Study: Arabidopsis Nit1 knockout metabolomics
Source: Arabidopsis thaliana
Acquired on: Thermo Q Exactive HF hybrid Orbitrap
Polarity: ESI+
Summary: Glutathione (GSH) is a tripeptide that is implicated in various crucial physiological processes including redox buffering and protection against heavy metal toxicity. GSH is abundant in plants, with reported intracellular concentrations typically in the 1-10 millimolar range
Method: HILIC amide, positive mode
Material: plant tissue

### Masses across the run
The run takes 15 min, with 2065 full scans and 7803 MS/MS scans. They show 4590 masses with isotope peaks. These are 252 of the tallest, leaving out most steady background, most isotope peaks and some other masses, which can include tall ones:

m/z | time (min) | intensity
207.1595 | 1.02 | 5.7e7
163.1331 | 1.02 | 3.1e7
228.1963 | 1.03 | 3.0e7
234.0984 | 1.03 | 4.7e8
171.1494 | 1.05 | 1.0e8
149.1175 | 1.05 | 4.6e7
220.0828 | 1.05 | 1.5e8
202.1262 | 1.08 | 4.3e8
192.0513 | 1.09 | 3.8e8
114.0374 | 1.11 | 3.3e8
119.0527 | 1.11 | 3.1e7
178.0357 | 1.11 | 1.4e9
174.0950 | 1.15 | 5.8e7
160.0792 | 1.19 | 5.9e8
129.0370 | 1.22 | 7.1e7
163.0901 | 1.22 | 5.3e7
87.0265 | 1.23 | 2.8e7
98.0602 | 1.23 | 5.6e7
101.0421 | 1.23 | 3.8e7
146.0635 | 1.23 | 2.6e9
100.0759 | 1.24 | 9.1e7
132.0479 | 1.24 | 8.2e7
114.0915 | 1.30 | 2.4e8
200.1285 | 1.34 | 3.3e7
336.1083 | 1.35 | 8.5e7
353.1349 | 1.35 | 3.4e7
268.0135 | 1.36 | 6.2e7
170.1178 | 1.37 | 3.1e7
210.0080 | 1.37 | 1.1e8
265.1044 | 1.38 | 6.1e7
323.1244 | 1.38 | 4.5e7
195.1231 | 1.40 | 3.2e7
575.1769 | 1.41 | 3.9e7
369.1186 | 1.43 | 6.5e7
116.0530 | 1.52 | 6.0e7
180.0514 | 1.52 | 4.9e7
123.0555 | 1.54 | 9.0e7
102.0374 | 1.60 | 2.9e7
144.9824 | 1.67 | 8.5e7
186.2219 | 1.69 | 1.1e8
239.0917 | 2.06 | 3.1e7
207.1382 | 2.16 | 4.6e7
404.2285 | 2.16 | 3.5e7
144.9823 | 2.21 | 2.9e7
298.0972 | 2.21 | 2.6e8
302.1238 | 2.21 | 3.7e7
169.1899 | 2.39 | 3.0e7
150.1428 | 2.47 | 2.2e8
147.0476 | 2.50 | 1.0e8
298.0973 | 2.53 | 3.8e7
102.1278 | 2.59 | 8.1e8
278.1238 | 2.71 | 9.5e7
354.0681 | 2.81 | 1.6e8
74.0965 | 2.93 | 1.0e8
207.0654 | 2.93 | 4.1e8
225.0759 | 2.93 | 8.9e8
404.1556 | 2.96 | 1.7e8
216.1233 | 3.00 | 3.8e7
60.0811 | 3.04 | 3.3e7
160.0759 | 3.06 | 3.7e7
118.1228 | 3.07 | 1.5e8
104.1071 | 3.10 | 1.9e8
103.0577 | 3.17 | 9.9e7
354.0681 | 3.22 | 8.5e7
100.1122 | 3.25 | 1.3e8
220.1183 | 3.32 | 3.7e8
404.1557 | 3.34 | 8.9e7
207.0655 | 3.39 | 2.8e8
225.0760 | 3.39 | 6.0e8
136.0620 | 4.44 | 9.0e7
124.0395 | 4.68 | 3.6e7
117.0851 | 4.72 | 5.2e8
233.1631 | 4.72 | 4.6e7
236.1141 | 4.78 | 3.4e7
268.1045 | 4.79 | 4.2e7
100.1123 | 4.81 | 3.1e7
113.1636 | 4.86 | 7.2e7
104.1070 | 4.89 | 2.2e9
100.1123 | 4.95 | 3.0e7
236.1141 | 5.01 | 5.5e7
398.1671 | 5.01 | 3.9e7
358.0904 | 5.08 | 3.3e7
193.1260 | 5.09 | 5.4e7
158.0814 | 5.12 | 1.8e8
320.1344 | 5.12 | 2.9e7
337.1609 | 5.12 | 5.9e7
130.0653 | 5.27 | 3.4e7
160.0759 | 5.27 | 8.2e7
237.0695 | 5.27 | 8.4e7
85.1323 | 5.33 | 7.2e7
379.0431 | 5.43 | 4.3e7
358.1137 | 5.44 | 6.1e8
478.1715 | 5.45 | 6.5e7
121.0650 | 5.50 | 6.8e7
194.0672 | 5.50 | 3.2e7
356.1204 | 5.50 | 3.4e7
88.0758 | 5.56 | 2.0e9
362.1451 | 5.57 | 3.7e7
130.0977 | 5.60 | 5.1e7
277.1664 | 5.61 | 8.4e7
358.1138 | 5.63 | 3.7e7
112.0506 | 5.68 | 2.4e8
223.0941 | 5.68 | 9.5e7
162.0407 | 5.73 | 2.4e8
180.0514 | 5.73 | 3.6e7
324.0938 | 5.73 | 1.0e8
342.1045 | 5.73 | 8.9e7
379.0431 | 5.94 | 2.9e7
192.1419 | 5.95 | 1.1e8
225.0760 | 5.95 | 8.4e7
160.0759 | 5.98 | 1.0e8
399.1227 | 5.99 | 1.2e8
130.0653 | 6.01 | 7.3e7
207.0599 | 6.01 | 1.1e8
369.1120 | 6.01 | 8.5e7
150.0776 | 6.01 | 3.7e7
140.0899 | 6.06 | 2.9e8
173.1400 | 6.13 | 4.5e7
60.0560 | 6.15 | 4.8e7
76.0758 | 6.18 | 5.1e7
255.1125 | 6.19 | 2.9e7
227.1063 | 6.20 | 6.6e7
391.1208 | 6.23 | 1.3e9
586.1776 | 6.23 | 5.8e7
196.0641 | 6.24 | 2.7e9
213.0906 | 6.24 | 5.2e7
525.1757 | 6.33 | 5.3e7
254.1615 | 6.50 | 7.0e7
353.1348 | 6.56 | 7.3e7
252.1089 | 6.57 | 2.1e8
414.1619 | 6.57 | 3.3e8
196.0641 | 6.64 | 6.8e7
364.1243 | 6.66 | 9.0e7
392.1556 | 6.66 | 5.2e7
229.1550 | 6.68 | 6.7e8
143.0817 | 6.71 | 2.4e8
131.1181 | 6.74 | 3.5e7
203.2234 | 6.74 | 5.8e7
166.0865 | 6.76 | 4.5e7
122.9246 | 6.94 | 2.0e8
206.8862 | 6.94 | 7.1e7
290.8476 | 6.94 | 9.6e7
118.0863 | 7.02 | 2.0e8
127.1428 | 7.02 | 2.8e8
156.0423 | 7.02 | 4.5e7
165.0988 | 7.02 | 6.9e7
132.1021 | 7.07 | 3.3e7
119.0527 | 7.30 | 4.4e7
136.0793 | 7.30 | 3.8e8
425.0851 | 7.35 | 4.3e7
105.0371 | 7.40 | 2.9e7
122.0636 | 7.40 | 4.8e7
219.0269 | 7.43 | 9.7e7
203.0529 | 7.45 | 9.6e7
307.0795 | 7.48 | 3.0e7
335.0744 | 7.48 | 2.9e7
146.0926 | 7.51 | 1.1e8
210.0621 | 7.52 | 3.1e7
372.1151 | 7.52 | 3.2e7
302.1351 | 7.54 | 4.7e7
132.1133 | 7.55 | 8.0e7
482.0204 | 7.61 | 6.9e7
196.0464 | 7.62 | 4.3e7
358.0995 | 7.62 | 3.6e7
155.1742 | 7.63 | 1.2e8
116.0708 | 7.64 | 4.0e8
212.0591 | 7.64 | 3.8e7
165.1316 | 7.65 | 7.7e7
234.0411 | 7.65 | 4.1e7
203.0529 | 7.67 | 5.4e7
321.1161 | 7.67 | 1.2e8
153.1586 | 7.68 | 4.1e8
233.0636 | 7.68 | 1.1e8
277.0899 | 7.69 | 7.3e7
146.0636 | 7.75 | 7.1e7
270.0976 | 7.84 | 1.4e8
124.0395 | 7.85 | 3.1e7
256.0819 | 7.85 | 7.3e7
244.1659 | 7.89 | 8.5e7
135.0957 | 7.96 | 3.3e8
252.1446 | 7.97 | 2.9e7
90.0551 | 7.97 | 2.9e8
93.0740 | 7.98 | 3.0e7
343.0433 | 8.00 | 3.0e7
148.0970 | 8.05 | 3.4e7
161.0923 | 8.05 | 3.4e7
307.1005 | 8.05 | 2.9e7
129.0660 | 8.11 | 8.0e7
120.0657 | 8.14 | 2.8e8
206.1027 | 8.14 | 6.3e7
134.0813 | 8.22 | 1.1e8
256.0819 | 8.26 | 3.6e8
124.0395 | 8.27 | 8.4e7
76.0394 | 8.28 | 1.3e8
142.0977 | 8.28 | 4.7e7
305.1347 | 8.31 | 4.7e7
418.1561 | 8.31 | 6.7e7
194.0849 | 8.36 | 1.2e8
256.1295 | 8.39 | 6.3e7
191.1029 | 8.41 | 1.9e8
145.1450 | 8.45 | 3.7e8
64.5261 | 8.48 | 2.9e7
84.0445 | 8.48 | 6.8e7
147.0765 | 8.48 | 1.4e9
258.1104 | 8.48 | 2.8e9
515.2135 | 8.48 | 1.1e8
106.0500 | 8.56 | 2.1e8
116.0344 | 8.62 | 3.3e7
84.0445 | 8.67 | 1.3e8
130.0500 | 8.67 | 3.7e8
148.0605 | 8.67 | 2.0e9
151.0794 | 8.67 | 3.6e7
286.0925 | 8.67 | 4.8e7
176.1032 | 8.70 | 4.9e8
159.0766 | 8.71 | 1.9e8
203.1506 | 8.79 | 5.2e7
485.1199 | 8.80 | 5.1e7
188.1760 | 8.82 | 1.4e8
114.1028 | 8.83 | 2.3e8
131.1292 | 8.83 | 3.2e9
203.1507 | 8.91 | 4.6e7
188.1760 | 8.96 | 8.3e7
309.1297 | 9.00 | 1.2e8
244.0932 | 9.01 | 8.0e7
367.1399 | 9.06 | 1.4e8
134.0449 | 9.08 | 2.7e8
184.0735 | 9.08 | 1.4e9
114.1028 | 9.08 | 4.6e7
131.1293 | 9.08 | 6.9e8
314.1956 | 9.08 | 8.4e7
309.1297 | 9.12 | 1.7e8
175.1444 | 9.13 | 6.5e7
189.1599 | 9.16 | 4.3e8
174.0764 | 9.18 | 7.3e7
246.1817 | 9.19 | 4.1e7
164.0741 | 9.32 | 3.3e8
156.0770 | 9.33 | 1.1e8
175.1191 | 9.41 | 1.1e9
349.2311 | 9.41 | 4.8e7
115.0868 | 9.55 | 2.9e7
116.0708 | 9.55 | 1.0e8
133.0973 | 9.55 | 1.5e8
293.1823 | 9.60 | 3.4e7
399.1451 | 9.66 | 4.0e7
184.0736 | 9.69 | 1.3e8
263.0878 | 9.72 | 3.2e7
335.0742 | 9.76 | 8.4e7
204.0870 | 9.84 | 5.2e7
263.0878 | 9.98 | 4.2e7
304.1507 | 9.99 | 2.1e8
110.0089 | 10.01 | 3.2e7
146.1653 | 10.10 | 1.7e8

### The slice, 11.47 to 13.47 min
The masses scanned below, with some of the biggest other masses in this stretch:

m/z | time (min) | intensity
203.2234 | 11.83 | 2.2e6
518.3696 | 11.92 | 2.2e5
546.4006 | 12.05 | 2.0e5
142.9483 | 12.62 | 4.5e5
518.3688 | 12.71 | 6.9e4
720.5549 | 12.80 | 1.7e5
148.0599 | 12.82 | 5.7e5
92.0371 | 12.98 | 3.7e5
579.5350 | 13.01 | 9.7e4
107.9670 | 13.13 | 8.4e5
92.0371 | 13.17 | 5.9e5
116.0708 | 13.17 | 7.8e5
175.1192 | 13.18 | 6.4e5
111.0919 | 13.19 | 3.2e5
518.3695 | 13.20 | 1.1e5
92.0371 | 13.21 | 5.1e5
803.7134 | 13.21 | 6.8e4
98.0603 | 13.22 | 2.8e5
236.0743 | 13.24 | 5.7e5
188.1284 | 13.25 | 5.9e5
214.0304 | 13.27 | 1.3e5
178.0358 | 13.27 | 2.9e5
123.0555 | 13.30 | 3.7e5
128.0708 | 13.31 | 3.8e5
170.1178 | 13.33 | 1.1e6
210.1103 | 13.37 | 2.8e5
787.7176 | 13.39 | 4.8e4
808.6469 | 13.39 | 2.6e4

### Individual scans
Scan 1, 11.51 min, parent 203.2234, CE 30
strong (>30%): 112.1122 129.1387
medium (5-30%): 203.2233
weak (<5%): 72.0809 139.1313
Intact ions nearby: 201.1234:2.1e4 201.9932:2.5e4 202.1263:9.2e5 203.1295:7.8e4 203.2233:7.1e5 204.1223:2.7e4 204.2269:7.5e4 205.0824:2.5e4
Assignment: C10H26N4, seen as [M+H]+. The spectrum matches Spermine, NCCCNCCCCNCCCN (MSI level 2). Class: Organonitrogen compounds.
Assigned peaks:
  m/z 72.0809 C4H10N+
  m/z 129.1387 C7H17N2+ (*CCCCNCCCN)
  m/z 203.2233 C10H27N4+ precursor

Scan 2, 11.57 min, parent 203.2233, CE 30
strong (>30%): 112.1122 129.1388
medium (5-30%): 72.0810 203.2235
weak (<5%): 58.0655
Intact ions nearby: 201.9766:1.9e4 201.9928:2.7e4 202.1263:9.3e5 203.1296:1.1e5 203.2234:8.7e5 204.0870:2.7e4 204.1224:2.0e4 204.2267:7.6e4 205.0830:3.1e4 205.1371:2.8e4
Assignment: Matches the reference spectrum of Spermine. Formula C10H26N4, ion [M+H]+, structure NCCCNCCCCNCCCN. Belongs to Organic nitrogen compounds / Organonitrogen compounds.
Assigned peaks:
  m/z 58.0655 C3H8N+
  m/z 72.0810 C4H10N+
  m/z 129.1388 C7H17N2+ (*CCCCNCCCN)
  m/z 203.2235 C10H27N4+ precursor

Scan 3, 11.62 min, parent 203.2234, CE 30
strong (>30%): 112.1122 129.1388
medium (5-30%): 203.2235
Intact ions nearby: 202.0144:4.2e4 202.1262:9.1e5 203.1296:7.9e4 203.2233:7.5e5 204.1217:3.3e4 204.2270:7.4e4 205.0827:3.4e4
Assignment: Level 2: Spermine | C10H26N4 | [M+H]+ | NCCCNCCCCNCCCN. Class: Organonitrogen compounds.
Assigned peaks:
  m/z 129.1388 C7H17N2+ (*CCCCNCCCN)
  m/z 203.2235 C10H27N4+ precursor

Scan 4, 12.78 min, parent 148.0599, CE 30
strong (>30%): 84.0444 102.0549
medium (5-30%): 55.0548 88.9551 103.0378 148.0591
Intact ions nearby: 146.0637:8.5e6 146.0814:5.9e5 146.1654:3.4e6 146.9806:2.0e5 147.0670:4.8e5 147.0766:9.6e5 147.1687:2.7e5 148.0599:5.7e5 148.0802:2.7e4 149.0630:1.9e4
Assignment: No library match. No formula scored well. Precursor loses CH3NO to 103.0378, CH2O2 to 102.0549, CH2O2 + H2O to 84.0444. Low-mass fragments fit 102.0549 C4H8NO2+, 84.0444 C4H6NO+.

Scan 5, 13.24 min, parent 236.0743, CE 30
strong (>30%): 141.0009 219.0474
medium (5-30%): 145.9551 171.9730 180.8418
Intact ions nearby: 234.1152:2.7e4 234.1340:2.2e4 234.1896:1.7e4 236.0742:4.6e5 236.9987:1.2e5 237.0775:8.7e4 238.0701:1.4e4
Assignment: The ion is C12H14NO2S+.
Assigned peaks:
  m/z 141.0009 C6H5O2S+ (C6H9N lost)
  m/z 219.0474 C12H11O2S+ (NH3 lost)

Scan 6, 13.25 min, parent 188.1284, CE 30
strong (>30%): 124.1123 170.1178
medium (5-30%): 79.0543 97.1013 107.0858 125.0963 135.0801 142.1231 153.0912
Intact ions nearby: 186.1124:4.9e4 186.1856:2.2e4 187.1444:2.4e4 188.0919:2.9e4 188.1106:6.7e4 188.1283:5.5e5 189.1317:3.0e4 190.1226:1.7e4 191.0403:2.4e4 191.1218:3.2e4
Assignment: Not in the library, but it fragments like Azelaic acid (O=C(O)CCCCCCCC(=O)O) offset by -0.9840 = +HN -O. (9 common, 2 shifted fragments) That gives C9H17NO3 ([M+H]+). Treat the relationship as a lead only.
Assigned peaks:
  m/z 79.0543 C6H7+
  m/z 97.1013 C7H13+ (C2H5NO3 lost)
  m/z 107.0858 C8H11+
  m/z 124.1123 C8H14N+ (CH2O2 + H2O lost)
  m/z 125.0963 C8H13O+ (CH5NO2 lost)
  m/z 135.0801 C9H11O+ (2 H2O + NH3 lost)
  m/z 142.1231 C8H16NO+ (CH2O2 lost)
  m/z 153.0912 C9H13O2+ (H2O + NH3 lost)
  m/z 170.1178 C9H16NO2+ (H2O lost)

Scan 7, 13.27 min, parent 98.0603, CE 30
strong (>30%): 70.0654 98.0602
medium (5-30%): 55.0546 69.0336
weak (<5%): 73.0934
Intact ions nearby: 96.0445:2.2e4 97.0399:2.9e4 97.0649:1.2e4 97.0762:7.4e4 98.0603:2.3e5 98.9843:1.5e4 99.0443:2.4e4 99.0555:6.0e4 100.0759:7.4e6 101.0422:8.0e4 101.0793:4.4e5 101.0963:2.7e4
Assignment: The ion is C5H8NO+. May be an in-source fragment.
Assigned peaks:
  m/z 55.0546 C4H7+ (HNCO lost)
  m/z 69.0336 C4H5O+ (CH3N lost)
  m/z 70.0654 C4H8N+ (CO lost)
  m/z 98.0602 C5H8NO+ precursor

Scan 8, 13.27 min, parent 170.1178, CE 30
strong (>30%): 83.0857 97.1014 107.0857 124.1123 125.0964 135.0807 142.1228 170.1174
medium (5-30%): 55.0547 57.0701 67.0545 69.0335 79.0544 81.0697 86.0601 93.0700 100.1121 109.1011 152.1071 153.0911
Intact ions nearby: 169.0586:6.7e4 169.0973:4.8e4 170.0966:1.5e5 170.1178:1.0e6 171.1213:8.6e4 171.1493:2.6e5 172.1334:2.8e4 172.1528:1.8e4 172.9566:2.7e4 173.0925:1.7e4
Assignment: The ion is C9H16NO2+.
Assigned peaks:
  m/z 55.0547 C4H7+
  m/z 57.0701 C4H9+
  m/z 67.0545 C5H7+
  m/z 69.0335 C4H5O+
  m/z 79.0544 C6H7+ (C3H9NO2 lost)
  m/z 81.0697 C6H9+ (C3H7NO2 lost)
  m/z 83.0857 C6H11+ (C3H5NO2 lost)
  m/z 86.0601 C4H8NO+ (C5H8O lost)
  m/z 93.0700 C7H9+ (C2H7NO2 lost)
  m/z 97.1014 C7H13+ (C2H3NO2 lost)
  m/z 100.1121 C6H14N+ (C3H2O2 lost)
  m/z 107.0857 C8H11+ (CH5NO2 lost)
  m/z 109.1011 C8H13+ (CH3NO2 lost)
  m/z 124.1123 C8H14N+ (CH2O2 lost)
  m/z 125.0964 C8H13O+ (CH3NO lost)
  m/z 135.0807 C9H11O+ (H2O + NH3 lost)
  m/z 142.1228 C8H16NO+ (CO lost)
  m/z 152.1071 C9H14NO+ (H2O lost)
  m/z 153.0911 C9H13O2+ (NH3 lost)
  m/z 170.1174 C9H16NO2+ precursor

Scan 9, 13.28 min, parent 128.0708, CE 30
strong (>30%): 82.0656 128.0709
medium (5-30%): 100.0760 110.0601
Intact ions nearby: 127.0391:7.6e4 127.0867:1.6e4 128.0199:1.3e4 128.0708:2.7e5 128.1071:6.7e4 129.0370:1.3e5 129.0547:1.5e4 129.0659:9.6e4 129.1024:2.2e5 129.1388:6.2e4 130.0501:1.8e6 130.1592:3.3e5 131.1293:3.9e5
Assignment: The ion is C6H10NO2+.
Assigned peaks:
  m/z 82.0656 C5H8N+ (CH2O2 lost)
  m/z 100.0760 C5H10NO+ (CO lost)
  m/z 110.0601 C6H8NO+ (H2O lost)
  m/z 128.0709 C6H10NO2+ precursor

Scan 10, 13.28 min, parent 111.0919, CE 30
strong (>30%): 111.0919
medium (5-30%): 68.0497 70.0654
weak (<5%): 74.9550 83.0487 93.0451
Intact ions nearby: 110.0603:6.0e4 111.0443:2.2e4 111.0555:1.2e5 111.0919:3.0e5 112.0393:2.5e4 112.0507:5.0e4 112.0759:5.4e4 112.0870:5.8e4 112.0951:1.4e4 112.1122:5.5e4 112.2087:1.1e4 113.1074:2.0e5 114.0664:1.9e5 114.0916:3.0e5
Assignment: The ion is C6H11N2+.
Assigned peaks:
  m/z 68.0497 C4H6N+ (C2H5N lost)
  m/z 70.0654 C4H8N+ (C2H3N lost)
  m/z 111.0919 C6H11N2+ precursor

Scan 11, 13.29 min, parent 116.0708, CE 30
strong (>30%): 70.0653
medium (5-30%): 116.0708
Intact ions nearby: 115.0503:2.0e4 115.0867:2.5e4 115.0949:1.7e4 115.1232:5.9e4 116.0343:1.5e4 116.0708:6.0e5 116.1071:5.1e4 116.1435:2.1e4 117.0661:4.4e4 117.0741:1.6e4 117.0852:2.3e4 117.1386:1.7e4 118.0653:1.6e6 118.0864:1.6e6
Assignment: The ion is C5H10NO2+. Likely class: Carboxylic acids and derivatives. May be an in-source fragment.
Assigned peaks:
  m/z 70.0653 C4H8N+ (CH2O2 lost)
  m/z 116.0708 C5H10NO2+ precursor

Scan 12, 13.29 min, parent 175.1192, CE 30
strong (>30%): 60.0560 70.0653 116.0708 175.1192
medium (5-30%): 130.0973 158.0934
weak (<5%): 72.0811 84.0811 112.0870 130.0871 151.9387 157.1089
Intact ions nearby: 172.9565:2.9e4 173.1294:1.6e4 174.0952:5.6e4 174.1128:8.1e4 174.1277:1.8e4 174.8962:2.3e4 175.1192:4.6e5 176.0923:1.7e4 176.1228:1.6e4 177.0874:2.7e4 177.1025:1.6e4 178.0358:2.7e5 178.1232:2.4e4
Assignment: [M+H]+, C6H14N4O2, NC(N)=NCCCC(N)C(=O)O, Arginine [level 2]. Belongs to Carboxylic acids and derivatives.
Assigned peaks:
  m/z 70.0653 C4H8N+
  m/z 72.0811 C4H10N+
  m/z 112.0870 C5H10N3+ (CH5NO2 lost)
  m/z 116.0708 C5H10NO2+ (*CCCC(N)C(=O)O)
  m/z 130.0973 C5H12N3O+ (CH3NO lost)
  m/z 157.1089 C6H13N4O+ (H2O lost)
  m/z 158.0934 C6H12N3O2+ (NH3 lost)
  m/z 175.1192 C6H15N4O2+ precursor

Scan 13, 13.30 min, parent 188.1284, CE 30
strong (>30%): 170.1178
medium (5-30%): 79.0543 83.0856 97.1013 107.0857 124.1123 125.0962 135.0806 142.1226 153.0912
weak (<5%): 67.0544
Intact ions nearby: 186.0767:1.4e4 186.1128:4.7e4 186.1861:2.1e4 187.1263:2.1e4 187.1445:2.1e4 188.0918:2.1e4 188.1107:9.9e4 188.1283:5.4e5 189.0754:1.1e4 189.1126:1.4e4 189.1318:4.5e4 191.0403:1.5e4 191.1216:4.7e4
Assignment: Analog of Azelaic acid (O=C(O)CCCCCCCC(=O)O); mass difference -0.9840, +HN -O. (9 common, 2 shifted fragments) So [M+H]+ of C9H17NO3. Treat the relationship as a lead only.
Assigned peaks:
  m/z 67.0544 C5H7+
  m/z 79.0543 C6H7+
  m/z 83.0856 C6H11+
  m/z 97.1013 C7H13+ (C2H5NO3 lost)
  m/z 107.0857 C8H11+
  m/z 124.1123 C8H14N+ (CH2O2 + H2O lost)
  m/z 125.0962 C8H13O+ (CH5NO2 lost)
  m/z 135.0806 C9H11O+ (2 H2O + NH3 lost)
  m/z 142.1226 C8H16NO+ (CH2O2 lost)
  m/z 153.0912 C9H13O2+ (H2O + NH3 lost)
  m/z 170.1178 C9H16NO2+ (H2O lost)

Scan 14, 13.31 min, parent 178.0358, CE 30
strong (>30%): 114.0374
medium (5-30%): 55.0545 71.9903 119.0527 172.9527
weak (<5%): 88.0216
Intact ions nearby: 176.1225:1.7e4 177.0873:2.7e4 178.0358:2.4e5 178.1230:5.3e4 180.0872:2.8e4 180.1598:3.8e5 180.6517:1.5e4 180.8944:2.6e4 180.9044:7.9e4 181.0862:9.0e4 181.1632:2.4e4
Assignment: sulforaphane, C[S+]([O-])CCCCN=C=S or a close isomer (C6H11NOS2, [M+H]+). Likely class: Sulfoxides.
Ranked candidates for C6H11NOS2 [M+H]+:
  0.47 sulforaphane, C[S+]([O-])CCCCN=C=S
  0.53 something else
Assigned peaks:
  m/z 55.0545 C4H7+
  m/z 71.9903 C2H2NS+
  m/z 88.0216 C3H6NS+ (C3H6OS lost)
  m/z 114.0374 C5H8NS+ (CH4OS lost)
  m/z 119.0527 C5H11OS+ (CHNS lost)

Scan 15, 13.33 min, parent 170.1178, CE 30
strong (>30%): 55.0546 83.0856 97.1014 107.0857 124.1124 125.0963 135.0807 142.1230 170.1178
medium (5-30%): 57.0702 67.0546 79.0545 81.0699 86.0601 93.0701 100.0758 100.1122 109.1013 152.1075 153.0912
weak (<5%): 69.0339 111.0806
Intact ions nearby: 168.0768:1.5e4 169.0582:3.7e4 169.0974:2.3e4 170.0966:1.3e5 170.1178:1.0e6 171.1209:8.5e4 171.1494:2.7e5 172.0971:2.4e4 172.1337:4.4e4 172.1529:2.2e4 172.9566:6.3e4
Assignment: The ion is C9H16NO2+.
Assigned peaks:
  m/z 55.0546 C4H7+
  m/z 57.0702 C4H9+
  m/z 67.0546 C5H7+
  m/z 69.0339 C4H5O+
  m/z 79.0545 C6H7+ (C3H9NO2 lost)
  m/z 81.0699 C6H9+ (C3H7NO2 lost)
  m/z 83.0856 C6H11+ (C3H5NO2 lost)
  m/z 86.0601 C4H8NO+ (C5H8O lost)
  m/z 93.0701 C7H9+ (C2H7NO2 lost)
  m/z 97.1014 C7H13+ (C2H3NO2 lost)
  m/z 100.0758 C5H10NO+ (C4H6O lost)
  m/z 100.1122 C6H14N+ (C3H2O2 lost)
  m/z 107.0857 C8H11+ (CH5NO2 lost)
  m/z 109.1013 C8H13+ (CH3NO2 lost)
  m/z 111.0806 C7H11O+ (C2H5NO lost)
  m/z 124.1124 C8H14N+ (CH2O2 lost)
  m/z 125.0963 C8H13O+ (CH3NO lost)
  m/z 135.0807 C9H11O+ (H2O + NH3 lost)
  m/z 142.1230 C8H16NO+ (CO lost)
  m/z 152.1075 C9H14NO+ (H2O lost)
  m/z 153.0912 C9H13O2+ (NH3 lost)
  m/z 170.1178 C9H16NO2+ precursor

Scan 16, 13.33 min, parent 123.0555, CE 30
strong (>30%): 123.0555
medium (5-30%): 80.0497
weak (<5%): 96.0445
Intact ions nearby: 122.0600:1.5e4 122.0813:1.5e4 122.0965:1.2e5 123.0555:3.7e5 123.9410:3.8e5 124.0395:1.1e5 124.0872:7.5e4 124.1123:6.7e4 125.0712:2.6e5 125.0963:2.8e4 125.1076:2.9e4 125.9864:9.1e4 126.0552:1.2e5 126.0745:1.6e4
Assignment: Nicotinamide, NC(=O)c1cccnc1; C6H6N2O, [M+H]+. No standard was run. Likely class: Pyridines and derivatives.
Ranked candidates for C6H6N2O [M+H]+:
  0.93 Nicotinamide, NC(=O)c1cccnc1
  0.04 Isonicotinamide, NC(=O)c1ccncc1
  0.03 something else
Assigned peaks:
  m/z 80.0497 C5H6N+ (HNCO lost)
  m/z 96.0445 C5H6NO+ (HCN lost)
  m/z 123.0555 C6H7N2O+ precursor

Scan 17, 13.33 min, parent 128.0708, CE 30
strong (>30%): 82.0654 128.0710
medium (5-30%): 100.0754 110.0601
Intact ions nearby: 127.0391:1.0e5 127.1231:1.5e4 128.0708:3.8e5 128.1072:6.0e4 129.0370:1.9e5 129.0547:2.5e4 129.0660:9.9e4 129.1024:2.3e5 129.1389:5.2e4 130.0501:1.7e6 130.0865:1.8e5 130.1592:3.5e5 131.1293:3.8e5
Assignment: The ion is C6H10NO2+.
Assigned peaks:
  m/z 82.0654 C5H8N+ (CH2O2 lost)
  m/z 100.0754 C5H10NO+ (CO lost)
  m/z 110.0601 C6H8NO+ (H2O lost)
  m/z 128.0710 C6H10NO2+ precursor

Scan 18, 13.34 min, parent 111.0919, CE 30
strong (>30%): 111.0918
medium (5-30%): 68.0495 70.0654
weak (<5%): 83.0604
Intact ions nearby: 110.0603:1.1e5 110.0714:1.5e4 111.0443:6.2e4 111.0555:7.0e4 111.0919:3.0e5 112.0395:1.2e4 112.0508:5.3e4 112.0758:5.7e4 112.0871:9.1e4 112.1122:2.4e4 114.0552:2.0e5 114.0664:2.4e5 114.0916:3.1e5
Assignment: The ion is C6H11N2+.
Assigned peaks:
  m/z 68.0495 C4H6N+ (C2H5N lost)
  m/z 70.0654 C4H8N+ (C2H3N lost)
  m/z 83.0604 C4H7N2+ (C2H4 lost)
  m/z 111.0918 C6H11N2+ precursor

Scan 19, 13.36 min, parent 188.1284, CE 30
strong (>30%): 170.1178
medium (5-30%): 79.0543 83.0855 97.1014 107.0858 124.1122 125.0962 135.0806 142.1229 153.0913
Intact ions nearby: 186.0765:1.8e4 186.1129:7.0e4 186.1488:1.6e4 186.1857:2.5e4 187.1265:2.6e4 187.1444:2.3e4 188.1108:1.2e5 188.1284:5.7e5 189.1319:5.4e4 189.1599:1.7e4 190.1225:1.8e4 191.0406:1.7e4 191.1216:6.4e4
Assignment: Ion C9H18NO3+, likely [M+H]+ of C9H17NO3; structure open. Likely class: Fatty Acyls.
Ranked candidates for C9H17NO3 [M+H]+:
  0.33 9-amino-9-oxononanoic acid, NC(=O)CCCCCCCC(=O)O
  0.07 8-amino-7-oxononanoic acid, CC(N)C(=O)CCCCCC(=O)O
  0.05 8-amino-2-methyl-8-oxooctanoic acid, CC(CCCCCC(N)=O)C(=O)O
  0.55 something else
Assigned peaks:
  m/z 79.0543 C6H7+
  m/z 83.0855 C6H11+
  m/z 97.1014 C7H13+ (C2H5NO3 lost)
  m/z 107.0858 C8H11+
  m/z 124.1122 C8H14N+ (CH2O2 + H2O lost)
  m/z 125.0962 C8H13O+ (CH5NO2 lost)
  m/z 135.0806 C9H11O+ (2 H2O + NH3 lost)
  m/z 142.1229 C8H16NO+ (CH2O2 lost)
  m/z 153.0913 C9H13O2+ (H2O + NH3 lost)
  m/z 170.1178 C9H16NO2+ (H2O lost)

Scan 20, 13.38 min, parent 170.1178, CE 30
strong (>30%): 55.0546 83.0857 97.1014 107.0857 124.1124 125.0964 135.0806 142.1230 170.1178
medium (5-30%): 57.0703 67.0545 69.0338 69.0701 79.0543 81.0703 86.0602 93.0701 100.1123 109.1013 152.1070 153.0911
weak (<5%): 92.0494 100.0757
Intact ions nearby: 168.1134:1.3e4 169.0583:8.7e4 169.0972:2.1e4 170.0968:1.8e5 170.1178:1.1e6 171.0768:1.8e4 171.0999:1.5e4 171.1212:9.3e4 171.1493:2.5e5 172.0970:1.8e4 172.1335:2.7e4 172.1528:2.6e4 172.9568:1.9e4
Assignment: The ion is C9H16NO2+.
Assigned peaks:
  m/z 55.0546 C4H7+
  m/z 57.0703 C4H9+
  m/z 67.0545 C5H7+
  m/z 69.0338 C4H5O+
  m/z 69.0701 C5H9+
  m/z 79.0543 C6H7+ (C3H9NO2 lost)
  m/z 81.0703 C6H9+ (C3H7NO2 lost)
  m/z 83.0857 C6H11+ (C3H5NO2 lost)
  m/z 86.0602 C4H8NO+ (C5H8O lost)
  m/z 92.0494 C6H6N+
  m/z 93.0701 C7H9+ (C2H7NO2 lost)
  m/z 97.1014 C7H13+ (C2H3NO2 lost)
  m/z 100.0757 C5H10NO+ (C4H6O lost)
  m/z 100.1123 C6H14N+ (C3H2O2 lost)
  m/z 107.0857 C8H11+ (CH5NO2 lost)
  m/z 109.1013 C8H13+ (CH3NO2 lost)
  m/z 124.1124 C8H14N+ (CH2O2 lost)
  m/z 125.0964 C8H13O+ (CH3NO lost)
  m/z 135.0806 C9H11O+ (H2O + NH3 lost)
  m/z 142.1230 C8H16NO+ (CO lost)
  m/z 152.1070 C9H14NO+ (H2O lost)
  m/z 153.0911 C9H13O2+ (NH3 lost)
  m/z 170.1178 C9H16NO2+ precursor

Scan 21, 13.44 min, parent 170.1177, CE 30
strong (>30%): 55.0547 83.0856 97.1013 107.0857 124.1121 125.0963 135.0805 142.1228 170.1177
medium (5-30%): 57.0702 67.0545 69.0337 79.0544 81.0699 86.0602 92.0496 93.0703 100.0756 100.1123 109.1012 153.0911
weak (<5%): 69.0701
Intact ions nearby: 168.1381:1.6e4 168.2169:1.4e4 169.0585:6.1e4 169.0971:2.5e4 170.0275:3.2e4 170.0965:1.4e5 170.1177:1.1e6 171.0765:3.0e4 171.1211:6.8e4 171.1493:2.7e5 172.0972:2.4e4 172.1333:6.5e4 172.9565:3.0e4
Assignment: The ion is C9H16NO2+.
Assigned peaks:
  m/z 55.0547 C4H7+
  m/z 57.0702 C4H9+
  m/z 67.0545 C5H7+
  m/z 69.0337 C4H5O+
  m/z 69.0701 C5H9+
  m/z 79.0544 C6H7+ (C3H9NO2 lost)
  m/z 81.0699 C6H9+ (C3H7NO2 lost)
  m/z 83.0856 C6H11+ (C3H5NO2 lost)
  m/z 86.0602 C4H8NO+ (C5H8O lost)
  m/z 92.0496 C6H6N+
  m/z 93.0703 C7H9+ (C2H7NO2 lost)
  m/z 97.1013 C7H13+ (C2H3NO2 lost)
  m/z 100.0756 C5H10NO+ (C4H6O lost)
  m/z 100.1123 C6H14N+ (C3H2O2 lost)
  m/z 107.0857 C8H11+ (CH5NO2 lost)
  m/z 109.1012 C8H13+ (CH3NO2 lost)
  m/z 124.1121 C8H14N+ (CH2O2 lost)
  m/z 125.0963 C8H13O+ (CH3NO lost)
  m/z 135.0805 C9H11O+ (H2O + NH3 lost)
  m/z 142.1228 C8H16NO+ (CO lost)
  m/z 153.0911 C9H13O2+ (NH3 lost)
  m/z 170.1177 C9H16NO2+ precursor

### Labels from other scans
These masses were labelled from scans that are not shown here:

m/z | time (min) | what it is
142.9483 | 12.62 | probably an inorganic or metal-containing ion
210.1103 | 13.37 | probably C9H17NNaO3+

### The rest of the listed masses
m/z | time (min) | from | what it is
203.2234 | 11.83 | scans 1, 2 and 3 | putatively Spermine, C10H26N4 [M+H]+
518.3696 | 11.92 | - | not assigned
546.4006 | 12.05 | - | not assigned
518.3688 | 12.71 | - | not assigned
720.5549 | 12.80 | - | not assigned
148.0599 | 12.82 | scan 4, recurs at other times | not assigned (perhaps background, or a peak's tail)
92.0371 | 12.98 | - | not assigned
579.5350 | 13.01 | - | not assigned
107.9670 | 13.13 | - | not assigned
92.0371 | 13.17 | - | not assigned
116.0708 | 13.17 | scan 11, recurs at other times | C5H10NO2+ (perhaps background, or a peak's tail)
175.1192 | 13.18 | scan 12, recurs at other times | putatively Arginine, C6H14N4O2 [M+H]+ (perhaps background, or a peak's tail)
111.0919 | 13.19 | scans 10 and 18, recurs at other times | C6H11N2+ (perhaps background, or a peak's tail)
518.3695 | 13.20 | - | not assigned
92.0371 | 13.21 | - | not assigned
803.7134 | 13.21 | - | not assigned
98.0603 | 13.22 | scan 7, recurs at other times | C5H8NO+ (perhaps background, or a peak's tail)
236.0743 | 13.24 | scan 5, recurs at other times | C12H14NO2S+ (perhaps background, or a peak's tail)
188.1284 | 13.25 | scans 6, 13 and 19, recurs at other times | probably C9H17NO3 [M+H]+ (perhaps background, or a peak's tail)
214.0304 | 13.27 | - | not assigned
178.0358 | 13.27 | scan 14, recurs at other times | sulforaphane or an isomer, C6H11NOS2 [M+H]+ (perhaps background, or a peak's tail)
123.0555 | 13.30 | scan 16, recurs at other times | Nicotinamide, C6H6N2O [M+H]+ (perhaps background, or a peak's tail)
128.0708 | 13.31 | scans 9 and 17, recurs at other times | C6H10NO2+ (perhaps background, or a peak's tail)
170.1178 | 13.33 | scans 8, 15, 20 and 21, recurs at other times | C9H16NO2+ (perhaps background, or a peak's tail)
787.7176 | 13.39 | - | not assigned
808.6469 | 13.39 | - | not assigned